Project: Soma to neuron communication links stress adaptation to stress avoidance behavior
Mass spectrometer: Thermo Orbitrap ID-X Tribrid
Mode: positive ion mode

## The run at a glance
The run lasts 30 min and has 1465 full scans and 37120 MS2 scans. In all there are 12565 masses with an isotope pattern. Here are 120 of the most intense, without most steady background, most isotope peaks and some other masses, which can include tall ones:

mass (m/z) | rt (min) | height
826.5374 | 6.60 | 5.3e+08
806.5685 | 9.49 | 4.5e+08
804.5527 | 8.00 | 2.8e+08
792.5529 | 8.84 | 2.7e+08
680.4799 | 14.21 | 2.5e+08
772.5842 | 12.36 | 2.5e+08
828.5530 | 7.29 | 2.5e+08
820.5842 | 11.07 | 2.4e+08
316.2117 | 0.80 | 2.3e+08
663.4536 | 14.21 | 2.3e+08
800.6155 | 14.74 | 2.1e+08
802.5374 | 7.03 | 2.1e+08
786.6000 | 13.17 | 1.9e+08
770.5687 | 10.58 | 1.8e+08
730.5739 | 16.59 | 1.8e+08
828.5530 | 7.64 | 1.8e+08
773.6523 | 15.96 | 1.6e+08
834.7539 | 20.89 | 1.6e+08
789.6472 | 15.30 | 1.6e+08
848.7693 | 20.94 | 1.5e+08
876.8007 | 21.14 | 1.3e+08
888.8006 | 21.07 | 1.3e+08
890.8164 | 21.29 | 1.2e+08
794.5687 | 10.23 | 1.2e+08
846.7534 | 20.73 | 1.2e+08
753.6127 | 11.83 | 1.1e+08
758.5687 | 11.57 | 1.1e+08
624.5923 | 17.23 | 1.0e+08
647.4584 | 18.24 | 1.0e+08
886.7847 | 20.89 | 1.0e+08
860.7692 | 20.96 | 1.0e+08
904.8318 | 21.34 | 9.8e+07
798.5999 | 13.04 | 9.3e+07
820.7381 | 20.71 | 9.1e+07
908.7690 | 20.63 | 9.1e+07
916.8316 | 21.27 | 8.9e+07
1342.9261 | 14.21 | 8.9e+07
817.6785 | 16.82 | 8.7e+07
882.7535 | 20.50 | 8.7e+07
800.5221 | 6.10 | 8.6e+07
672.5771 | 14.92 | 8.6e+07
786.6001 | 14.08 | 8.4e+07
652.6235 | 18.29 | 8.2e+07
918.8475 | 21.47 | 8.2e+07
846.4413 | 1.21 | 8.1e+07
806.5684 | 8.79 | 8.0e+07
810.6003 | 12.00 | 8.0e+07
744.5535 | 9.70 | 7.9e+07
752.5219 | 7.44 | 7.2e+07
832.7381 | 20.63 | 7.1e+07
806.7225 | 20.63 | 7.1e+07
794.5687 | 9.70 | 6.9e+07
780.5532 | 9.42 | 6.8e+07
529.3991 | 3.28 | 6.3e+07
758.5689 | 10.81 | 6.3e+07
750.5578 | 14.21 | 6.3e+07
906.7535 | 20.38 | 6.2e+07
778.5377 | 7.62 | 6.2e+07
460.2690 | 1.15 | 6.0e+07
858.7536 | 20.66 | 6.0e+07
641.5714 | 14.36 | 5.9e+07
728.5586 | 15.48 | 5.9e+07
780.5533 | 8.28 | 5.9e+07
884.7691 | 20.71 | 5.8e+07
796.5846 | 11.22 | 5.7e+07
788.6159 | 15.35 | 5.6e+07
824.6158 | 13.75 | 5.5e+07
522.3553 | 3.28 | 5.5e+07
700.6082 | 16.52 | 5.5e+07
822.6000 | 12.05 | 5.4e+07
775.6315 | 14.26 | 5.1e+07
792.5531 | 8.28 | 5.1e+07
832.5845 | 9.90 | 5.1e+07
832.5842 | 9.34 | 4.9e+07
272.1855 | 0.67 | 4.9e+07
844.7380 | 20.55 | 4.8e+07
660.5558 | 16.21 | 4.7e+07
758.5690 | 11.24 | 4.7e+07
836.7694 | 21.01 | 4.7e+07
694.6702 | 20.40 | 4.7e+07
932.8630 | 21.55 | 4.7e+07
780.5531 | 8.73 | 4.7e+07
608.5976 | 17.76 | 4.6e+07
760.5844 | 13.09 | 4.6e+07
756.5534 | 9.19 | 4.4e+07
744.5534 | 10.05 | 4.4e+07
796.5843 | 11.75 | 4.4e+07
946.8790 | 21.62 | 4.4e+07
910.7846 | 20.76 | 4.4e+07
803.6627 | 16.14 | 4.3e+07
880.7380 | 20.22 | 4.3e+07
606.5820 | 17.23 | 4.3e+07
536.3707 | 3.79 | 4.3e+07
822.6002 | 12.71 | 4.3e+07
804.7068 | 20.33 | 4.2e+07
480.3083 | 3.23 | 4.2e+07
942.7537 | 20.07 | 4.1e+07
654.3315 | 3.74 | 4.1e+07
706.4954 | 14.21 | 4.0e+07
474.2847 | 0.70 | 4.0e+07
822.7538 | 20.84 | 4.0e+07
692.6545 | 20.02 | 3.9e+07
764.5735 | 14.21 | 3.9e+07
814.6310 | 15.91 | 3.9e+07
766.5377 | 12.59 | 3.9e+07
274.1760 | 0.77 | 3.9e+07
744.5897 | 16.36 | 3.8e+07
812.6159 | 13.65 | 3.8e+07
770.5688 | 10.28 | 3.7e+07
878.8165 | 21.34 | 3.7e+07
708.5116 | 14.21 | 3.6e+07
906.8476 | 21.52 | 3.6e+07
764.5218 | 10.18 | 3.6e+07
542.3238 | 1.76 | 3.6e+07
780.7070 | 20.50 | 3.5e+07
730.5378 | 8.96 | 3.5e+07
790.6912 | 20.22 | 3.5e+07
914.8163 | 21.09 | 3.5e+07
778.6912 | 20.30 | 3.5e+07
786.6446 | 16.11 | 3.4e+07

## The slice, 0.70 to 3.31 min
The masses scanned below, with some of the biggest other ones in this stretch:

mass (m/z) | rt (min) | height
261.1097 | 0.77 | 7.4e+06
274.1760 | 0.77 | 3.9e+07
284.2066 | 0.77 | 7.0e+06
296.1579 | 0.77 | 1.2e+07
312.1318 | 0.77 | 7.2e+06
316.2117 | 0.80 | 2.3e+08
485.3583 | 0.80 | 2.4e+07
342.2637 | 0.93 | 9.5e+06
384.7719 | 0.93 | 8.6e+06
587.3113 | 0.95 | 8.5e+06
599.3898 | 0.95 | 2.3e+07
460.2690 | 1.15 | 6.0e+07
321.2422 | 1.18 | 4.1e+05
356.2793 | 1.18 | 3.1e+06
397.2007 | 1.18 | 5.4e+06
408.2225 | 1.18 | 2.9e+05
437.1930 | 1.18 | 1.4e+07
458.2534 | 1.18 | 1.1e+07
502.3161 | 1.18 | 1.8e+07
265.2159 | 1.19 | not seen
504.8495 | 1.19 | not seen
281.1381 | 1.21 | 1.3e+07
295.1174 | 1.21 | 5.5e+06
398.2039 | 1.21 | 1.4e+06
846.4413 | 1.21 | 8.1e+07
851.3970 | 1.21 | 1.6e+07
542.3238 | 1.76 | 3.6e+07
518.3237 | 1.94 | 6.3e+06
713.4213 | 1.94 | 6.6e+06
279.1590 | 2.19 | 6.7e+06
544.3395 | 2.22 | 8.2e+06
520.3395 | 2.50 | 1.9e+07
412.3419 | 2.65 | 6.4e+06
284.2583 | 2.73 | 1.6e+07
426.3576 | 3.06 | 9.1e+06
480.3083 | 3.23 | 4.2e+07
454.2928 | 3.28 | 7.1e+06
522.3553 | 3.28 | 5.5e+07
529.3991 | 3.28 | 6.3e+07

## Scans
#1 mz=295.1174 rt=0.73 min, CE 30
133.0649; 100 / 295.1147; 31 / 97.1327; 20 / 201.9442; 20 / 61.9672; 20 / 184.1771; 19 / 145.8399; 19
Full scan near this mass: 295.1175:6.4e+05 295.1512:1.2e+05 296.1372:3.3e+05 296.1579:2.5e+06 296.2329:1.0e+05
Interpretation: The ion is C15H19O6+. A better scan would help confirm this.
Fragment ions: 133.0649 C9H9O+; 295.1147 precursor

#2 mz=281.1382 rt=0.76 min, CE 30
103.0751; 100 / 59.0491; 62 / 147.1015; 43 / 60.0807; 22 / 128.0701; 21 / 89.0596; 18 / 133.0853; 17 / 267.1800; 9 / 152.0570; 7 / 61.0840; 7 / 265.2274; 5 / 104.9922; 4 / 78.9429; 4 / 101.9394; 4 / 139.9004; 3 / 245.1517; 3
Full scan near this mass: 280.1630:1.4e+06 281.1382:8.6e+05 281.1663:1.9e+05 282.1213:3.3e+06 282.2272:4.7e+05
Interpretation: Best ion formula, uncertain: C15H21O5+. A better scan would help confirm this.
Fragment ions: 59.0491 C3H7O+; 89.0596 C4H9O2+; 103.0751 C5H11O2+; 133.0853 C6H13O3+; 147.1015 C7H15O3+

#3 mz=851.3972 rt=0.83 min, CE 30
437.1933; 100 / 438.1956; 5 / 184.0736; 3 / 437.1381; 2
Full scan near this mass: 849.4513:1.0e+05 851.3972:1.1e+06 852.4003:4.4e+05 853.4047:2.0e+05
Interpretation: Best ion formula, uncertain: C48H60NaO12+.
Fragment ions: 437.1933 C24H30NaO6+

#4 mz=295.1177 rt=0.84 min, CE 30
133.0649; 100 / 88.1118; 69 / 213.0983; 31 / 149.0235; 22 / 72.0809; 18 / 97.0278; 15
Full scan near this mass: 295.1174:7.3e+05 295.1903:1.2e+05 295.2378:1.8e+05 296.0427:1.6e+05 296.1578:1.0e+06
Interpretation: The ion is C15H19O6+. A better scan would help confirm this.
Fragment ions: 97.0278 C5H5O2+; 133.0649 C9H9O+; 149.0235 C8H5O3+

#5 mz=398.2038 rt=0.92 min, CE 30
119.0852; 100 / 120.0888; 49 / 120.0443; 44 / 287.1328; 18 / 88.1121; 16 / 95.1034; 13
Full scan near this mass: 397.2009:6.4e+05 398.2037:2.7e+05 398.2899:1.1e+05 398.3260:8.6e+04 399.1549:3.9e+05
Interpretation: The ion is C24H29O5+. What was isolated is the M+1 isotope of that ion.

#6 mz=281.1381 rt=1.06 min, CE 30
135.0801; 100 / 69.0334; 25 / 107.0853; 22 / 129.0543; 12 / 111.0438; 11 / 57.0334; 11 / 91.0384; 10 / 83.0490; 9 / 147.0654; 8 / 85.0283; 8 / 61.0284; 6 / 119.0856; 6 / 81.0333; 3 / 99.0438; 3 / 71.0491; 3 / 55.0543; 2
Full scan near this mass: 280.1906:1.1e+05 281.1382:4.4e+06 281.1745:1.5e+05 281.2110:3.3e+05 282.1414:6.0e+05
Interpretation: The ion is C15H21O5+.
Fragment ions: 57.0334 C3H5O+; 61.0284 C2H5O2+; 69.0334 C4H5O+; 83.0490 C5H7O+; 85.0283 C4H5O2+; 91.0384 C3H7O3+; 107.0853 C8H11+; 111.0438 C6H7O2+; 119.0856 C9H11+; 129.0543 C6H9O3+; 135.0801 C9H11O+; 147.0654 C6H11O4+
Chance of each structure for C15H22O6 [M+H-H2O]+: Cc1ccc(C2OC(CO)C(O)C(C(O)CO)O2)cc1C (0.27); Cc1ccc(C2OCC(O)C(C(O)C(O)CO)O2)cc1C (0.09); Cc1ccc(C2OCC(O)C(C(O)C(O)CO)O2)c(C)c1 (0.07); something else (0.57)

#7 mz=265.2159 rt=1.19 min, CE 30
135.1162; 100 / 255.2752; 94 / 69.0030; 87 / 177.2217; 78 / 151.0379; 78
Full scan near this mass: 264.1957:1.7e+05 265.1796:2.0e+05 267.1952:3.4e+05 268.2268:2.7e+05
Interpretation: Best ion formula, uncertain: C17H29O2+. Much of the strong signal is not assigned to this ion.

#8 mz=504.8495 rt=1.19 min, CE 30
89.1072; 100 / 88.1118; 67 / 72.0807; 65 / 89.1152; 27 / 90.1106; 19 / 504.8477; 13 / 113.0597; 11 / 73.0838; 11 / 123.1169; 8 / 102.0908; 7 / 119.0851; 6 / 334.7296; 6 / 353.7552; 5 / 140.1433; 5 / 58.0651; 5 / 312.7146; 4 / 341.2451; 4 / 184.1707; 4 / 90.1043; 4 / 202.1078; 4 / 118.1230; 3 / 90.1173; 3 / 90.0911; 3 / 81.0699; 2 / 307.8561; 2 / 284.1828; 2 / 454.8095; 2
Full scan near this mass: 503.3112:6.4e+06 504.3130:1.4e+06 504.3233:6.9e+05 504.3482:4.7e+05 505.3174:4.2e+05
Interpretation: By mass alone: 123.1169 C9H15+, 119.0851 C9H11+, 113.0597 C6H9O2+, 102.0908 C5H12NO+, 89.1072 C4H13N2+, 88.1118 C5H14N+, 72.0807 C4H10N+.

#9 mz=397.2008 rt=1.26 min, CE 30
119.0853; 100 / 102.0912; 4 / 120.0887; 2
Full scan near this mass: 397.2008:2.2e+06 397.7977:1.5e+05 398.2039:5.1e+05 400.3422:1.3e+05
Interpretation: The ion is C24H29O5+.
Fragment ions: 119.0853 C9H11+
Chance of each structure for C24H30O6 [M+H-H2O]+: Dimethyldibenzylidene sorbitol, Cc1ccc(C2OC3COC(c4ccc(C)c(C)c4)OC3C(C(O)CO)O2)cc1C (0.21); Cc1ccc(C)c(C2OC3COC(c4cc(C)ccc4C)OC3C(C(O)CO)O2)c1 (0.07); something else (0.72)

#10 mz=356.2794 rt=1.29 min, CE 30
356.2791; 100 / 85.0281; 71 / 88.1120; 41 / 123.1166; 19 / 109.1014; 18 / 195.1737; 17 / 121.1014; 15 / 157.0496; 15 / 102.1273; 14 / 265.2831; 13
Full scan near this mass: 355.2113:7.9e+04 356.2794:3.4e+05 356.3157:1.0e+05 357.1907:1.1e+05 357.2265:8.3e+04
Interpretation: The ion is C20H38NO4+.
Fragment ions: 85.0281 C4H5O2+; 88.1120 C5H14N+; 102.1273 C6H16N+; 109.1014 C8H13+; 121.1014 C9H13+; 123.1166 C9H15+; 157.0496 C7H9O4+; 195.1737 C13H23O+; 356.2791 precursor

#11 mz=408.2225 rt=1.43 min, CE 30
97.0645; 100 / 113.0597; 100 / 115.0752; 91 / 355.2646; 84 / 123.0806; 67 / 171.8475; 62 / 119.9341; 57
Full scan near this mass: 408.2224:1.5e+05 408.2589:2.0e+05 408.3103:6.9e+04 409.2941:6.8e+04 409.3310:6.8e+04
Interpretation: Best ion formula, uncertain: C18H34NO9+. This ion alone may not settle the call. The spectrum may be mixed.
Fragment ions: 97.0645 C6H9O+; 113.0597 C6H9O2+; 115.0752 C6H11O2+; 123.0806 C8H11O+

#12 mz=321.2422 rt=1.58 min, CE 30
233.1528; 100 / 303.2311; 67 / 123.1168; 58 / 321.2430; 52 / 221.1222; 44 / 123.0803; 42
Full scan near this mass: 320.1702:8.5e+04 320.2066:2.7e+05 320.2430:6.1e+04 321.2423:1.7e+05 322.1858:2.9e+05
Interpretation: The ion is C20H33O3+.
Fragment ions: 123.0803 C8H11O+; 123.1168 C9H15+; 233.1528 C15H21O2+ (loss of C5H12O); 303.2311 C20H31O2+ (loss of H2O); 321.2430 precursor
Chance of each structure for C20H32O3 [M+H]+: CC1CCC2C(C)(C)CCCC2(C)C1(O)CCC1=CCOC1=O (0.15); 6-Oxocativic acid, CC1=CC(=O)C2C(C)(C)CCCC2(C)C1CCC(C)CC(=O)O (0.06); CC1CCC2C(C)(C)CCCC2(C)C1(O)CCC1=CC(=O)OC1 (0.05); something else (0.74)

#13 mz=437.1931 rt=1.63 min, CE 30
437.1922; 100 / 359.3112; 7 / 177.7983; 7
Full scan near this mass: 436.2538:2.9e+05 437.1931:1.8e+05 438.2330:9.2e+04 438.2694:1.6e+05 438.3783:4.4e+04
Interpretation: This mass peaks at the same time as that of scan 3, whose fragments include this mass, so it may be a piece formed before the scan. Going by this scan only: Best ion formula, uncertain: C24H30NaO6+. A better scan would help confirm this. The spectrum may be mixed.

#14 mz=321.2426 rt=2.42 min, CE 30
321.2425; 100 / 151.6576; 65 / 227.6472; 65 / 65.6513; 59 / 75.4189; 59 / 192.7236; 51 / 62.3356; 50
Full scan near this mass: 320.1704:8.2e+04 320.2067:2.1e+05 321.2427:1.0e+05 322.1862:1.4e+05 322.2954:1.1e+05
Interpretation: The ion is C20H33O3+. A better scan would help confirm this. Much of the strong signal is not assigned to this ion. The spectrum may be mixed.

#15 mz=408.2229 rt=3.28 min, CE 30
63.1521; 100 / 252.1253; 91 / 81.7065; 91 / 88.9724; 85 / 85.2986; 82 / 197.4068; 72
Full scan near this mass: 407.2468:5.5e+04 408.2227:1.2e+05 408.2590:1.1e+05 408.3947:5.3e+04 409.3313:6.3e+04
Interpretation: Best ion formula, uncertain: C18H34NO9+. This ion alone may not settle the call. Much of the strong signal is not assigned to this ion. The spectrum may be mixed.

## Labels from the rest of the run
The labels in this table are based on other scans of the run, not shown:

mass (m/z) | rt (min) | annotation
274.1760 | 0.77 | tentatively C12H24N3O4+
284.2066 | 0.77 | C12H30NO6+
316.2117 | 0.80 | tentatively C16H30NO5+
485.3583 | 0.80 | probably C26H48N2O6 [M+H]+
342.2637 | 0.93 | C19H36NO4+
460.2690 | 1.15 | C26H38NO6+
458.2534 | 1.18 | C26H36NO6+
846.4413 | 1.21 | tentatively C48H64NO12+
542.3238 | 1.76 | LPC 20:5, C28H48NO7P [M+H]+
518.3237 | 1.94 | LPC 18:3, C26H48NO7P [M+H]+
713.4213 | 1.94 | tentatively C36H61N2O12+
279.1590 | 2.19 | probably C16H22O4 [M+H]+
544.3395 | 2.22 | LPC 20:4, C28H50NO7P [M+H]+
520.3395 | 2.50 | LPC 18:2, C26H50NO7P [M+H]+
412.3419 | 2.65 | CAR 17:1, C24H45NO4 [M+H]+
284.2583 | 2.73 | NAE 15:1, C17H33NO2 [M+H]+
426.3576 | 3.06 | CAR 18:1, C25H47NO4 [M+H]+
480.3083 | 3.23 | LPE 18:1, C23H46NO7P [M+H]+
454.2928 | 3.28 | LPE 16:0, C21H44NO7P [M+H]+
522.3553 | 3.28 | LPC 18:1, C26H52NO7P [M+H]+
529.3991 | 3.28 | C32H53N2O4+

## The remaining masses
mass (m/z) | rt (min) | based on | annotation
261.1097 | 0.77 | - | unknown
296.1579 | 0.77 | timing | probably [M+Na]+ of the molecule that gives 274.1760 (tentatively C12H23N3O4)
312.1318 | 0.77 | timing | probably [M+K]+ of the molecule that gives 274.1760 (tentatively C12H23N3O4)
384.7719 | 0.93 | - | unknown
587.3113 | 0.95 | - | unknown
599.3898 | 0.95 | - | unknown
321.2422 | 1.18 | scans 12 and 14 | C20H33O3+
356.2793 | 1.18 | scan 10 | C20H38NO4+
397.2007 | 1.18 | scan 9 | C24H29O5+
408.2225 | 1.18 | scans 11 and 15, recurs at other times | tentatively C18H34NO9+ (the spectrum may be mixed) (perhaps background, or a peak's tail)
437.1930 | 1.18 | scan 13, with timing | C24H30NaO6+, probably an in-source fragment of the molecule that gives 851.3970 (tentatively C48H60NaO12+)
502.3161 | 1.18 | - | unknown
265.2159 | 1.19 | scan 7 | tentatively C17H29O2+ (the spectrum may be mixed) (not in the survey scan, so doubtful)
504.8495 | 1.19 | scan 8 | unknown
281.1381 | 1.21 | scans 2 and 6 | tentatively C15H21O5+
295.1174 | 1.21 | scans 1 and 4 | probably C15H19O6+
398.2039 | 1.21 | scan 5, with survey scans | probably an isotope peak of 397.2007
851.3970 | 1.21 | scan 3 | tentatively C48H60NaO12+

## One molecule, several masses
- At 0.77 min, 3 masses probably come from one molecule, C12H23N3O4: 274.1760 [M+H]+, 296.1579 [M+Na]+ and 312.1318 [M+K]+.